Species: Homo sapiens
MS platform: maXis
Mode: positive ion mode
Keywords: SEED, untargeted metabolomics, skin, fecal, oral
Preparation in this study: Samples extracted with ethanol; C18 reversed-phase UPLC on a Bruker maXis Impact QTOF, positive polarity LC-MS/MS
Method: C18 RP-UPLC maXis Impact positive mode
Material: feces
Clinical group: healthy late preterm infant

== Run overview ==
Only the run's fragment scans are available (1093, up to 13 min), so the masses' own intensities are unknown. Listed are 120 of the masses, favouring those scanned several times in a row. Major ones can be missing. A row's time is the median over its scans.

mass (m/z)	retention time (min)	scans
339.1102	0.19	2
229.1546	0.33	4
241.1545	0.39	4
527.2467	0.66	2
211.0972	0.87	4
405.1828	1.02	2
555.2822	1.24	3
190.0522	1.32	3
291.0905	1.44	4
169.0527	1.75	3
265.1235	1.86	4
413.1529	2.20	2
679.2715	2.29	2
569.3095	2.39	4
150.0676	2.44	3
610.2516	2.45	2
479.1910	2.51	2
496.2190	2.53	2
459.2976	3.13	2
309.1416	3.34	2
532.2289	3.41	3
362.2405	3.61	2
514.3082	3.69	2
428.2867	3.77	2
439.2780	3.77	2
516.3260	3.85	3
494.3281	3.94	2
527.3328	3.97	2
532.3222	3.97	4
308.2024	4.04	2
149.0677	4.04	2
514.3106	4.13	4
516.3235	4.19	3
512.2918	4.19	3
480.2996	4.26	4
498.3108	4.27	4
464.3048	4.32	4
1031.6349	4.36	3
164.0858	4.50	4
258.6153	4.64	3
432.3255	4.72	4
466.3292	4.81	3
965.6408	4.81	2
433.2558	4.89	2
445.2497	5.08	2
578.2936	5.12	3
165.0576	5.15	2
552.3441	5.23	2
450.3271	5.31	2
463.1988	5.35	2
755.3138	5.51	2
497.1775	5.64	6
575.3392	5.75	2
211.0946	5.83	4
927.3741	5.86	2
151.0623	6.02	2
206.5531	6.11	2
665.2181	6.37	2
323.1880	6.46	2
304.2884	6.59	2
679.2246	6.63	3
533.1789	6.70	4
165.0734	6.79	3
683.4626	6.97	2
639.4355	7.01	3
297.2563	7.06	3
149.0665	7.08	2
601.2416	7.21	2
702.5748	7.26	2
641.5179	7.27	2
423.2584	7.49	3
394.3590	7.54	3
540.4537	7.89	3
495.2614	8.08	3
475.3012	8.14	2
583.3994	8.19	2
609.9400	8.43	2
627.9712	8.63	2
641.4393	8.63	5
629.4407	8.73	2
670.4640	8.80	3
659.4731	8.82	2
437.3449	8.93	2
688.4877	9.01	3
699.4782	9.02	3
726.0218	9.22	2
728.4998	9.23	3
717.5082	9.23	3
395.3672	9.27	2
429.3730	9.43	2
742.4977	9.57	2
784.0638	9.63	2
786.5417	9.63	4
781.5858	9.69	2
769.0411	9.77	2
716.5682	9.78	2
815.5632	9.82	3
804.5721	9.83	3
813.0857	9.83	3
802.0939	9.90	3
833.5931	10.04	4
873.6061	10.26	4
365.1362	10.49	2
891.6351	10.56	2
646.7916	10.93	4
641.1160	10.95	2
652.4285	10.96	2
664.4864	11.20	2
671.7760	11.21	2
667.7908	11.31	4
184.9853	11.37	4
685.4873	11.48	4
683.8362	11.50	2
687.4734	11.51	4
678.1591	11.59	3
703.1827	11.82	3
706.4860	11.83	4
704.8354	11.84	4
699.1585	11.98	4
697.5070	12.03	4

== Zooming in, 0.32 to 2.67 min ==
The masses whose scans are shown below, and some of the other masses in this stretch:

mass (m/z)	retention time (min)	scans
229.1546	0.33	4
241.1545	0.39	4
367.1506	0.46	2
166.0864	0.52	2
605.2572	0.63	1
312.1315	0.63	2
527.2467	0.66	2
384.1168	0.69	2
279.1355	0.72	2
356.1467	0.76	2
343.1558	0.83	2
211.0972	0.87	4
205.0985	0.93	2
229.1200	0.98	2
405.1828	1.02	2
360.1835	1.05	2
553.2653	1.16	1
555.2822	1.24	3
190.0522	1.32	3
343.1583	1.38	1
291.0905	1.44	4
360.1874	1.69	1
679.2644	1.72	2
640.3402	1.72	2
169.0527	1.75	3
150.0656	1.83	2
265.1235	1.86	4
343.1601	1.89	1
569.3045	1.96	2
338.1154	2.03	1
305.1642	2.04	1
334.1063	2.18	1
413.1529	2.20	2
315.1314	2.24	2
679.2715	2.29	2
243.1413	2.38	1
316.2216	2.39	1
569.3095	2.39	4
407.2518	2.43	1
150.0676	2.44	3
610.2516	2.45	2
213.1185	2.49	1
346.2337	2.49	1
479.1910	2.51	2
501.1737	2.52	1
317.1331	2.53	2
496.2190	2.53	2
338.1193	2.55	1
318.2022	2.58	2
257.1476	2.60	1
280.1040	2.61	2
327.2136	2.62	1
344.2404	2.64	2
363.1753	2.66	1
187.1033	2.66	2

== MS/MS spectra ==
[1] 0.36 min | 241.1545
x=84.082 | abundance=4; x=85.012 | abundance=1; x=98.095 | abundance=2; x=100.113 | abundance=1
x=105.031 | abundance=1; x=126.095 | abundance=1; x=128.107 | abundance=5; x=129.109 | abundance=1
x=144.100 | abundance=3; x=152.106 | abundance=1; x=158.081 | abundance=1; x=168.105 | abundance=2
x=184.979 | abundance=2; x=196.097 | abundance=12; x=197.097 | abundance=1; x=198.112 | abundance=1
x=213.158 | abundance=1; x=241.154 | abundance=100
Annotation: The ion is C12H21N2O3+. (p = 0.95).
Assigned peaks: 241.154 C12H21N2O3+ precursor; 213.158 C11H21N2O2+ (CO lost); 198.112 C10H16NO3+ (C2H5N lost); 196.097 C10H14NO3+ (C2H7N lost); 158.081 C7H12NO3+ (C5H9N lost); 152.106 C9H14NO+ (C3H7NO2 lost); 128.107 C7H14NO+; 105.031 C2H5N2O3+; 100.113 C6H14N+; 98.095 C6H12N+; 84.082 C5H10N+

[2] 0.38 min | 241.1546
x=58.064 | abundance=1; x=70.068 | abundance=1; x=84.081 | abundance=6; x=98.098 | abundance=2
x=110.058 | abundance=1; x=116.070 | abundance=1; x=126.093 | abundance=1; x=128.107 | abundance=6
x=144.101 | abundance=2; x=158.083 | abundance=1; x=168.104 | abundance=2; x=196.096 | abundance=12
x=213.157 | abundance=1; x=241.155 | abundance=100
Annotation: The ion is C12H21N2O3+. (p = 0.95).
Assigned peaks: 241.155 C12H21N2O3+ precursor; 196.096 C10H14NO3+ (C2H7N lost); 168.104 C9H14NO2+ (C3H7NO lost); 158.083 C7H12NO3+ (C5H9N lost); 144.101 C7H14NO2+ (C5H7NO lost); 128.107 C7H14NO+; 116.070 C5H10NO2+; 98.098 C6H12N+; 84.081 C5H10N+; 58.064 C3H8N+

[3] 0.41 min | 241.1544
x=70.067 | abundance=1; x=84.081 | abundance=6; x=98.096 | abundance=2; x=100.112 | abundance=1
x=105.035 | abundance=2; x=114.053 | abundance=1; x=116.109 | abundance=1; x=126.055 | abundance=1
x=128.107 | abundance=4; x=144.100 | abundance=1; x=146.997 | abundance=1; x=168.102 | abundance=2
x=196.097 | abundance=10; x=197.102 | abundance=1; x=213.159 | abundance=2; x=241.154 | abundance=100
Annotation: The ion is C12H21N2O3+. (p = 0.95).
Assigned peaks: 241.154 C12H21N2O3+ precursor; 213.159 C11H21N2O2+ (CO lost); 196.097 C10H14NO3+ (C2H7N lost); 168.102 C9H14NO2+ (C3H7NO lost); 128.107 C7H14NO+; 126.055 C6H8NO2+; 116.109 C6H14NO+; 105.035 C7H5O+; 100.112 C6H14N+; 98.096 C6H12N+; 84.081 C5H10N+; 70.067 C4H8N+

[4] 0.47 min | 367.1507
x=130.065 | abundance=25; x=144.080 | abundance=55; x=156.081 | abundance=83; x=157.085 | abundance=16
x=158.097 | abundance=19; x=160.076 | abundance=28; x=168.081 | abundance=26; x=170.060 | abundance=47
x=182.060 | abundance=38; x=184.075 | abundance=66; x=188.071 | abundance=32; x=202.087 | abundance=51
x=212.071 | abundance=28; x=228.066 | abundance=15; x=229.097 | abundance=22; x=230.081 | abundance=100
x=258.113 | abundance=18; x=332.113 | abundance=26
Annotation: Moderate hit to 1-beta-D-Glucopyranosyl-L-tryptophan, OC(=O)C(N)Cc1cn(C2OC(CO)C(O)C(O)C2O)c2ccccc12; C17H22N2O7 as [M+H]+. The formula is firmer than the structure. Compound class: Nucleosides, nucleotides, and analogues / Nucleoside and nucleotide analogues.
Assigned peaks: 332.113 C17H18NO6+ (H2O + NH3 lost); 258.113 C15H16NO3+; 230.081 C13H12NO3+; 229.097 C13H13N2O2+; 202.087 C12H12NO2+; 188.071 C11H10NO2+; 184.075 C12H10NO+; 182.060 C12H8NO+; 170.060 C11H8NO+; 168.081 C12H10N+; 160.076 C10H10NO+; 158.097 C11H12N+; 156.081 C11H10N+; 144.080 C10H10N+; 130.065 C9H8N+

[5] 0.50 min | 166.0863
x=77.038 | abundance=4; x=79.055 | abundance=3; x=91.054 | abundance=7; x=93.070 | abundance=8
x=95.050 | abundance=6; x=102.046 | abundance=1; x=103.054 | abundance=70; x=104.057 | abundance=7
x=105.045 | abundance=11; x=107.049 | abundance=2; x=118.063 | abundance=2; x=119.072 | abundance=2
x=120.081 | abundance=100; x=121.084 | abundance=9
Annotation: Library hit: Phenylalanine; C9H11NO2; [M+H]+; NC(Cc1ccccc1)C(=O)O. A positional isomer or stereoisomer could give the same spectrum.
Assigned peaks: 120.081 C8H10N+ phenylalanine immonium; 103.054 C8H7+ (CH5NO2 lost); 95.050 C6H7O+ (C3H5NO lost); 93.070 C7H9+ (C2H3NO2 lost); 91.054 C7H7+ benzyl/tropylium; 79.055 C6H7+ (C3H5NO2 lost)

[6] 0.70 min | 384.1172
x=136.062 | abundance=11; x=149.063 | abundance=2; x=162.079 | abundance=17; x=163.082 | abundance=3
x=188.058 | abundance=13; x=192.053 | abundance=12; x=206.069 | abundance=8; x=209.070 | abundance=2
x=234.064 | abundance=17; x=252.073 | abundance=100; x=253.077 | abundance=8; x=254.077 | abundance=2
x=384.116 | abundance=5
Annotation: Level 2: S-N6-succinyladenosine | C14H17N5O8 | [M+H]+ | O=C(O)CC(Nc1ncnc2c1ncn2C1OC(CO)C(O)C1O)C(=O)O Stereochemistry is not determined.
Assigned peaks: 384.116 C14H18N5O8+ precursor; 252.073 C9H10N5O4+; 234.064 C9H8N5O3+; 188.058 C8H6N5O+; 162.079 C7H8N5+

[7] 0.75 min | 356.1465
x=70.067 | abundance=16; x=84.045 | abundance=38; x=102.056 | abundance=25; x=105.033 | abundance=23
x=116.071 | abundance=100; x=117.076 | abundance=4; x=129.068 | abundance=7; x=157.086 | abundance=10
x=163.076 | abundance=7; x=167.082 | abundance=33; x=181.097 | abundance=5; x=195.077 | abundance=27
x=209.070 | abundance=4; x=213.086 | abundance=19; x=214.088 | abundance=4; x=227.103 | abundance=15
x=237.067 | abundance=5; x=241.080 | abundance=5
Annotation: The ion is C15H22N3O7+. (p = 0.99).
Assigned peaks: 241.080 C10H13N2O5+; 237.067 C14H9N2O2+; 227.103 C10H15N2O4+; 213.086 C9H13N2O4+; 195.077 C9H11N2O3+; 181.097 C9H13N2O2+; 167.082 C8H11N2O2+; 163.076 C10H11O2+; 157.086 C8H13O3+; 129.068 C5H9N2O2+; 116.071 C5H10NO2+; 105.033 C7H5O+; 102.056 C4H8NO2+; 84.045 C4H6NO+; 70.067 C4H8N+
Structure candidates, most likely first: Glu-Glu-Pro, NC(CCC(=O)O)C(=O)NC(CCC(=O)O)C(=O)N1CCCC1C(=O)O as [M+H-H2O]+, p=0.19; O=C(O)CCC(NC(=O)C1CCC(=O)N1)C(=O)N1CCCC1C(=O)O as [M+H]+ (in silico), p=0.15; none of these, p=0.66

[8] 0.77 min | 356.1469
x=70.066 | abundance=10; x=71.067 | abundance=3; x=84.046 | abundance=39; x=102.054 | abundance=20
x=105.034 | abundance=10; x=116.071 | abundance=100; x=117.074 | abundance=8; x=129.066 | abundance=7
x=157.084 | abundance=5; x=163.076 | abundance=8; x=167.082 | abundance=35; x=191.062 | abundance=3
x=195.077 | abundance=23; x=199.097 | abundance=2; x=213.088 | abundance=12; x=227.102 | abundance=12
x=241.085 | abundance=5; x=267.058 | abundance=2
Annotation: The ion is C15H22N3O7+. (p = 0.99).
Assigned peaks: 227.102 C10H15N2O4+; 213.088 C9H13N2O4+; 195.077 C9H11N2O3+; 167.082 C8H11N2O2+; 163.076 C10H11O2+; 129.066 C5H9N2O2+; 116.071 C5H10NO2+; 105.034 C7H5O+; 102.054 C4H8NO2+; 84.046 C4H6NO+; 70.066 C4H8N+
Structure candidates, most likely first: Glu-Glu-Pro, NC(CCC(=O)O)C(=O)NC(CCC(=O)O)C(=O)N1CCCC1C(=O)O as [M+H-H2O]+, p=0.19; O=C(O)CCC(NC(=O)C1CCC(=O)N1)C(=O)N1CCCC1C(=O)O as [M+H]+ (in silico), p=0.15; none of these, p=0.66

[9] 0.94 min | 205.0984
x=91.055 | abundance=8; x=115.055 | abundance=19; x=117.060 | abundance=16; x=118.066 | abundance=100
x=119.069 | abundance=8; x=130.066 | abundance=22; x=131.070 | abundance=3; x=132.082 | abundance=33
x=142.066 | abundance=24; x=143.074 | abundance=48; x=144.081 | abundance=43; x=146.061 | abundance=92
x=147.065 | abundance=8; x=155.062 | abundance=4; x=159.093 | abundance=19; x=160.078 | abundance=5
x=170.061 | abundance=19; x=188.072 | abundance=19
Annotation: Neutral formula C11H12N2O2 ([M+H]+); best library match Tryptophan, SMILES c1ccc2[nH]cc(CC(N)C(=O)O)c2c1.
Assigned peaks: 188.072 C11H10NO2+ (NH3 lost); 170.061 C11H8NO+ (H2O + NH3 lost); 159.093 C10H11N2+ tryptophan immonium; 146.061 C9H8NO+ (C2H5NO lost); 144.081 C10H10N+ (CH3NO2 lost); 142.066 C10H8N+ (CH5NO2 lost); 132.082 C9H10N+ (C2H3NO2 lost); 130.066 C9H8N+ indolylmethyl (quinolinium); 118.066 C8H8N+ (C3H5NO2 lost); 115.055 C9H7+ (C2H6N2O2 lost); 91.055 C7H7+

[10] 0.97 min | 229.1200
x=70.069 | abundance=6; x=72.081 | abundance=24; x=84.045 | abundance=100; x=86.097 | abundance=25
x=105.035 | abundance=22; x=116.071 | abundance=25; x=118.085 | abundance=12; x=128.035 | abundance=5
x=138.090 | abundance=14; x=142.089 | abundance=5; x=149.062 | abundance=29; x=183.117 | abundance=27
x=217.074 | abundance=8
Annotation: Likely formula C10H16N2O4 ([M+H]+, ion C10H17N2O4+). (p = 0.85). Class: Carboxylic acids and derivatives.
Assigned peaks: 138.090 C8H12NO+ (C2H5NO3 lost); 128.035 C5H6NO3+; 118.085 C5H12NO2+; 116.071 C5H10NO2+; 105.035 C7H5O+; 86.097 C5H12N+; 84.045 C4H6NO+; 72.081 C4H10N+
Structure candidates, most likely first: Pyroglutamylvaline, CC(C)C(NC(=O)C1CCC(=O)N1)C(=O)O as [M+H]+, p=0.08; H-glu-val-oh, CC(C)C(NC(=O)C(N)CCC(=O)O)C(=O)O as [M+H-H2O]+, p=0.05; none of these, p=0.87

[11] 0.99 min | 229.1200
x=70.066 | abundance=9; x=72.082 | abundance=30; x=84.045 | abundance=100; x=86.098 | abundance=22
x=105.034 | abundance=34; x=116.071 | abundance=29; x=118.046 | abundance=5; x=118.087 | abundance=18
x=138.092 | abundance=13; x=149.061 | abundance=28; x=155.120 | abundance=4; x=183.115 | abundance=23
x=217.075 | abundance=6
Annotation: Likely formula C10H16N2O4 ([M+H]+, ion C10H17N2O4+). (p = 0.85). Class: Carboxylic acids and derivatives.
Assigned peaks: 183.115 C9H15N2O2+ (CH2O2 lost); 155.120 C8H15N2O+ (C2H2O3 lost); 149.061 C9H9O2+; 138.092 C8H12NO+ (C2H5NO3 lost); 118.087 C5H12NO2+; 116.071 C5H10NO2+; 105.034 C7H5O+; 86.098 C5H12N+; 84.045 C4H6NO+; 72.082 C4H10N+; 70.066 C4H8N+
Structure candidates, most likely first: Pyroglutamylvaline, CC(C)C(NC(=O)C1CCC(=O)N1)C(=O)O as [M+H]+, p=0.08; H-glu-val-oh, CC(C)C(NC(=O)C(N)CCC(=O)O)C(=O)O as [M+H-H2O]+, p=0.05; none of these, p=0.87

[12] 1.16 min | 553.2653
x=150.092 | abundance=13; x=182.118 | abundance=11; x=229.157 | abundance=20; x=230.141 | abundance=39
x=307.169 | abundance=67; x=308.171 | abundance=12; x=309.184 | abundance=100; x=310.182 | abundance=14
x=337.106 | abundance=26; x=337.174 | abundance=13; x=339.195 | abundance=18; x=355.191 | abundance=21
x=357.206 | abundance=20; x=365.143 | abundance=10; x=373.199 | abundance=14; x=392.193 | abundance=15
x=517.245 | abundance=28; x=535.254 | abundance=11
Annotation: Candidate ion formulas, none certain: C29H37N4O7+, score 0.16. Losses from the precursor: H2O to 535.254, 2 H2O to 517.245, C6H12O6 to 373.199, C12H20O10 to 229.157.

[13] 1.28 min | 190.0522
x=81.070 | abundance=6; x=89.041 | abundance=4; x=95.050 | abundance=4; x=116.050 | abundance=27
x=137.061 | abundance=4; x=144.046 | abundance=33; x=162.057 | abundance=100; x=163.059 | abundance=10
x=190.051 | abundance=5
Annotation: Likely formula C7H11NO3S ([M+H]+, ion C7H12NO3S+). (p = 0.96). Class: Carboxylic acids and derivatives.
Assigned peaks: 162.057 C6H12NO2S+ (CO lost); 144.046 C6H10NOS+ (CH2O2 lost); 81.070 C6H9+
Structure candidates for C7H11NO3S [M+H]+, most likely first: CC(NC1CCSC1=O)C(=O)O, p=0.11; CC1(C)SCC(C(=O)O)N1C=O, p=0.10; 3-[formyl(methyl)amino]thiolane-3-carboxylic acid, CN(C=O)C1(C(=O)O)CCSC1, p=0.05; 3-formyl-5,5-dimethyl-1,3-thiazolidine-4-carboxylic acid, CC1(C)SCN(C=O)C1C(=O)O, p=0.04; 6,6-dimethyl-5-oxothiomorpholine-3-carboxylic acid, CC1(C)SCC(C(=O)O)NC1=O, p=0.04; none of these, p=0.66

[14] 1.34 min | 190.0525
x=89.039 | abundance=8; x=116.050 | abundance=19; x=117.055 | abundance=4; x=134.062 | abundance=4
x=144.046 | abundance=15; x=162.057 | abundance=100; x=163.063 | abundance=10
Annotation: Likely formula C7H11NO3S ([M+H]+, ion C7H12NO3S+). (p = 0.96). Class: Carboxylic acids and derivatives.
Assigned peaks: 162.057 C6H12NO2S+ (CO lost); 144.046 C6H10NOS+ (CH2O2 lost); 134.062 C5H12NOS+ (C2O2 lost); 89.039 C7H5+
Structure candidates for C7H11NO3S [M+H]+, most likely first: CC(NC1CCSC1=O)C(=O)O, p=0.11; CC1(C)SCC(C(=O)O)N1C=O, p=0.10; 3-[formyl(methyl)amino]thiolane-3-carboxylic acid, CN(C=O)C1(C(=O)O)CCSC1, p=0.05; 3-formyl-5,5-dimethyl-1,3-thiazolidine-4-carboxylic acid, CC1(C)SCN(C=O)C1C(=O)O, p=0.04; 6,6-dimethyl-5-oxothiomorpholine-3-carboxylic acid, CC1(C)SCC(C(=O)O)NC1=O, p=0.04; none of these, p=0.66

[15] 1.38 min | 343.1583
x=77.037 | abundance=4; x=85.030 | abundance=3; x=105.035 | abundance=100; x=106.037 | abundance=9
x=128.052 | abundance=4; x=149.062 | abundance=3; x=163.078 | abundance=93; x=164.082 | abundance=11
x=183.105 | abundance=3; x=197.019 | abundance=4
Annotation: The ion is C20H23O5+. This scan alone may not settle the call.

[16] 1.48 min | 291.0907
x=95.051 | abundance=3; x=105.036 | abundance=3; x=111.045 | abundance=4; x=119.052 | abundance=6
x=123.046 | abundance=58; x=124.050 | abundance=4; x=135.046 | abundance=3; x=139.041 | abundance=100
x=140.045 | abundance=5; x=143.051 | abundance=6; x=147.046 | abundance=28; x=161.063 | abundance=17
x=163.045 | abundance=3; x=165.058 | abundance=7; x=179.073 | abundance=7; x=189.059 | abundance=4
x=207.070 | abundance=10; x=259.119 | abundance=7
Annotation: Candidate ion formulas, none certain: C13H15N4O2S+, score 0.39; C12H19O6S+, score 0.19.

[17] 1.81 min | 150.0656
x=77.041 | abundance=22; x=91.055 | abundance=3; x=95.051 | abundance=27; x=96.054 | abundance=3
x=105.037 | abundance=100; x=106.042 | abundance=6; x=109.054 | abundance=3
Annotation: Likely formula C7H7N3O ([M+H]+, ion C7H8N3O+). Some main peaks are unassigned, so the spectrum may be mixed.

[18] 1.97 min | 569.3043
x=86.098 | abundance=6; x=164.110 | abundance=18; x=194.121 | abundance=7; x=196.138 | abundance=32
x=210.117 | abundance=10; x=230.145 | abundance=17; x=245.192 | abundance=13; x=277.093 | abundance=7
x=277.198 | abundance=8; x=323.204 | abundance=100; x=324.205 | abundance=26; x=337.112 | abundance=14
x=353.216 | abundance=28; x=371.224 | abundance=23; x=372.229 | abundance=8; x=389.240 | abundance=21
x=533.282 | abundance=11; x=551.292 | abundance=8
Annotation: Candidate ion formulas, none certain: C25H50N2O8PS+, score 0.12. Losses from the precursor: 2 H2O to 533.282, C6H12O6 to 389.240. Low-mass fragments fit 86.098 C5H12N+.

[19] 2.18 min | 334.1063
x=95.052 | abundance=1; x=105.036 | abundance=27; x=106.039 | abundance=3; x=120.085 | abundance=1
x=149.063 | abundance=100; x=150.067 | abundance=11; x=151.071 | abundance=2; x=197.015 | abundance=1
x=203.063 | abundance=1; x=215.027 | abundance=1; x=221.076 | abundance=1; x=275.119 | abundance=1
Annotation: Candidate ion formulas, none certain: C12H20N3O6S+, score 0.19; C16H20N3OS2+, score 0.10.

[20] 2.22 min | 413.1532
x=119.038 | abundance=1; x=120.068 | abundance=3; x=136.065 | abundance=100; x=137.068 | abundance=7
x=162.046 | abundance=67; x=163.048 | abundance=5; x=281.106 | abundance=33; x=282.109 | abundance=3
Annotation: Likely metal adduct ion. (p = 0.58)

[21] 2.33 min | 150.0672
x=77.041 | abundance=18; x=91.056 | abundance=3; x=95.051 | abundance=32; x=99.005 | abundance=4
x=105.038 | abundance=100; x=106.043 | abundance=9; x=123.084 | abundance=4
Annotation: Likely formula C7H7N3O ([M+H]+, ion C7H8N3O+). Some main peaks are unassigned, so the spectrum may be mixed.

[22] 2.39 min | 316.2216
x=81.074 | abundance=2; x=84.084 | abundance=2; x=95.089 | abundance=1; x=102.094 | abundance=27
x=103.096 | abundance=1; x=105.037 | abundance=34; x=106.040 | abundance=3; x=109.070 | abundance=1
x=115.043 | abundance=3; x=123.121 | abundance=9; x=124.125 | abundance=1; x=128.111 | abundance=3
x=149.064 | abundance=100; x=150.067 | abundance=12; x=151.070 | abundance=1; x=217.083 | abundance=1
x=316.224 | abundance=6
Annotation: Best ion formula, uncertain: C15H30N3O4+. The call may need more than this one scan. Some main peaks are unassigned, so the spectrum may be mixed.

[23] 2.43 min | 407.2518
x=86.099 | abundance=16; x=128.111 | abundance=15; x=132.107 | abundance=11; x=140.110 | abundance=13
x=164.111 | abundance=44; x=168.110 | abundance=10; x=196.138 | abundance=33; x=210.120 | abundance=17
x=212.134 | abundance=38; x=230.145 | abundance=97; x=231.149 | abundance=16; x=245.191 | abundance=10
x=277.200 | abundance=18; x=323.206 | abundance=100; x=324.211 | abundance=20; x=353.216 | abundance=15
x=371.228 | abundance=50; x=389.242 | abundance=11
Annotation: Losses from the precursor: H2O to 389.242, 2 H2O to 371.228.

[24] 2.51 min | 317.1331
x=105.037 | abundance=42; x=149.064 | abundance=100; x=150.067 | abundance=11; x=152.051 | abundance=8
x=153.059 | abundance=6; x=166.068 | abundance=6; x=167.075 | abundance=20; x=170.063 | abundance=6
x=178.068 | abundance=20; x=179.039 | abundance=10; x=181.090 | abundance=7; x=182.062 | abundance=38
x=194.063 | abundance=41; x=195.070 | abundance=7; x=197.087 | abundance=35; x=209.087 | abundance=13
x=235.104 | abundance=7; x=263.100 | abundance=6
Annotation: Candidate ion formulas, none certain: C17H21N2O2S+, score 0.34.

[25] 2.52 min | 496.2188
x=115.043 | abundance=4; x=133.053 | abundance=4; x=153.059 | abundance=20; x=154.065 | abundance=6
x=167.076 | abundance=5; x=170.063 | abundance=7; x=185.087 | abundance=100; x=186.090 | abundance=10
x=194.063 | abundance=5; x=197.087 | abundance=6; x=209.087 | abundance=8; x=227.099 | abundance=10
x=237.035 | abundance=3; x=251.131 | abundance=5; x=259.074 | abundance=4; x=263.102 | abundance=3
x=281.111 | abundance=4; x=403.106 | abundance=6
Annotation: Candidate ion formulas, none certain: C21H38NO10S+, score 0.09.

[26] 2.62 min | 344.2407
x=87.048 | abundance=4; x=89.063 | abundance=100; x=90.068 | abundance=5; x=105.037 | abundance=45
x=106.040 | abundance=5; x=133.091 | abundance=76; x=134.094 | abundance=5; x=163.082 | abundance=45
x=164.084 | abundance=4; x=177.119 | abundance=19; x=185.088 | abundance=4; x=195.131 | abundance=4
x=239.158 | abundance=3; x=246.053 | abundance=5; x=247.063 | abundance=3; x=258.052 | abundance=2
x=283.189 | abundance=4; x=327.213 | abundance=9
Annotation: Best ion formula, uncertain: C18H34NO5+. The call may need more than this one scan. Some main peaks are unassigned, so the spectrum may be mixed.

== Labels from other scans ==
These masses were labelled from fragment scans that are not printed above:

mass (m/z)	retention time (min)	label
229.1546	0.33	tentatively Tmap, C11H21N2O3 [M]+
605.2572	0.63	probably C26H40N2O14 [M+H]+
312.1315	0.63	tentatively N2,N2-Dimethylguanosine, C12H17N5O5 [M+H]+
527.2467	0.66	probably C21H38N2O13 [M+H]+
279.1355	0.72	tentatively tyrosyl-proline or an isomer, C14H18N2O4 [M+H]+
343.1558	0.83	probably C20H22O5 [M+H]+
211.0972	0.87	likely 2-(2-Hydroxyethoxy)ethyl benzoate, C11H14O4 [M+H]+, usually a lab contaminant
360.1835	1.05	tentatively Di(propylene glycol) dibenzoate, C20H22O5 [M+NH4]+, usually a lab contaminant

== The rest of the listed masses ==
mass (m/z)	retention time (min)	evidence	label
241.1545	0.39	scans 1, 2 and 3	C12H21N2O3+
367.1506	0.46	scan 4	tentatively 1-beta-D-Glucopyranosyl-L-tryptophan or an isomer, C17H22N2O7 [M+H]+
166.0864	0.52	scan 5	putatively Phenylalanine, C9H11NO2 [M+H]+
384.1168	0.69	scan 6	putatively S-N6-succinyladenosine, C14H17N5O8 [M+H]+
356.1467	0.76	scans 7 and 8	C15H22N3O7+
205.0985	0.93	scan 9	putatively Tryptophan, C11H12N2O2 [M+H]+
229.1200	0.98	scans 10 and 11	probably C10H16N2O4 [M+H]+
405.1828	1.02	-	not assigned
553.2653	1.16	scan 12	not assigned
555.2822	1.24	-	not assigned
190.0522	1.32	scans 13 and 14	probably C7H11NO3S [M+H]+
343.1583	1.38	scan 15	probably C20H23O5+
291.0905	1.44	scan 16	not assigned
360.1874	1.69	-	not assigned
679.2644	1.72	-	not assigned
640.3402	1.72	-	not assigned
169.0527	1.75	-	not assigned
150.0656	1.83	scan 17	probably C7H7N3O [M+H]+ (the spectrum may be mixed)
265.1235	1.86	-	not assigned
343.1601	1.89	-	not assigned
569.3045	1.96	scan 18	not assigned
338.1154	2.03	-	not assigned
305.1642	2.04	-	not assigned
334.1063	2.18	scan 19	not assigned
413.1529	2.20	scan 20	probably a metal adduct ion
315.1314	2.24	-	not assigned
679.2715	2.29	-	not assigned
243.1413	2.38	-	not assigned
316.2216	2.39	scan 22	tentatively C15H30N3O4+ (the spectrum may be mixed)
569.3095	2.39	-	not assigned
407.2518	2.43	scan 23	not assigned
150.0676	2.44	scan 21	probably C7H7N3O [M+H]+ (the spectrum may be mixed)
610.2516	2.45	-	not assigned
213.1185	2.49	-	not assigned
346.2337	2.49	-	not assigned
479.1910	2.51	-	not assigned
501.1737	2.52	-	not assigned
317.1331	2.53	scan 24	not assigned
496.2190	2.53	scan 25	not assigned
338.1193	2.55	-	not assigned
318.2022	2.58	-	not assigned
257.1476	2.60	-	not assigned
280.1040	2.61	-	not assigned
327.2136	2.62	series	probably a PEG-type polymer or detergent, in a series with steps of C2H4O
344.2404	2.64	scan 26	tentatively C18H34NO5+ (the spectrum may be mixed), in a PEG-type series, so probably a contaminant
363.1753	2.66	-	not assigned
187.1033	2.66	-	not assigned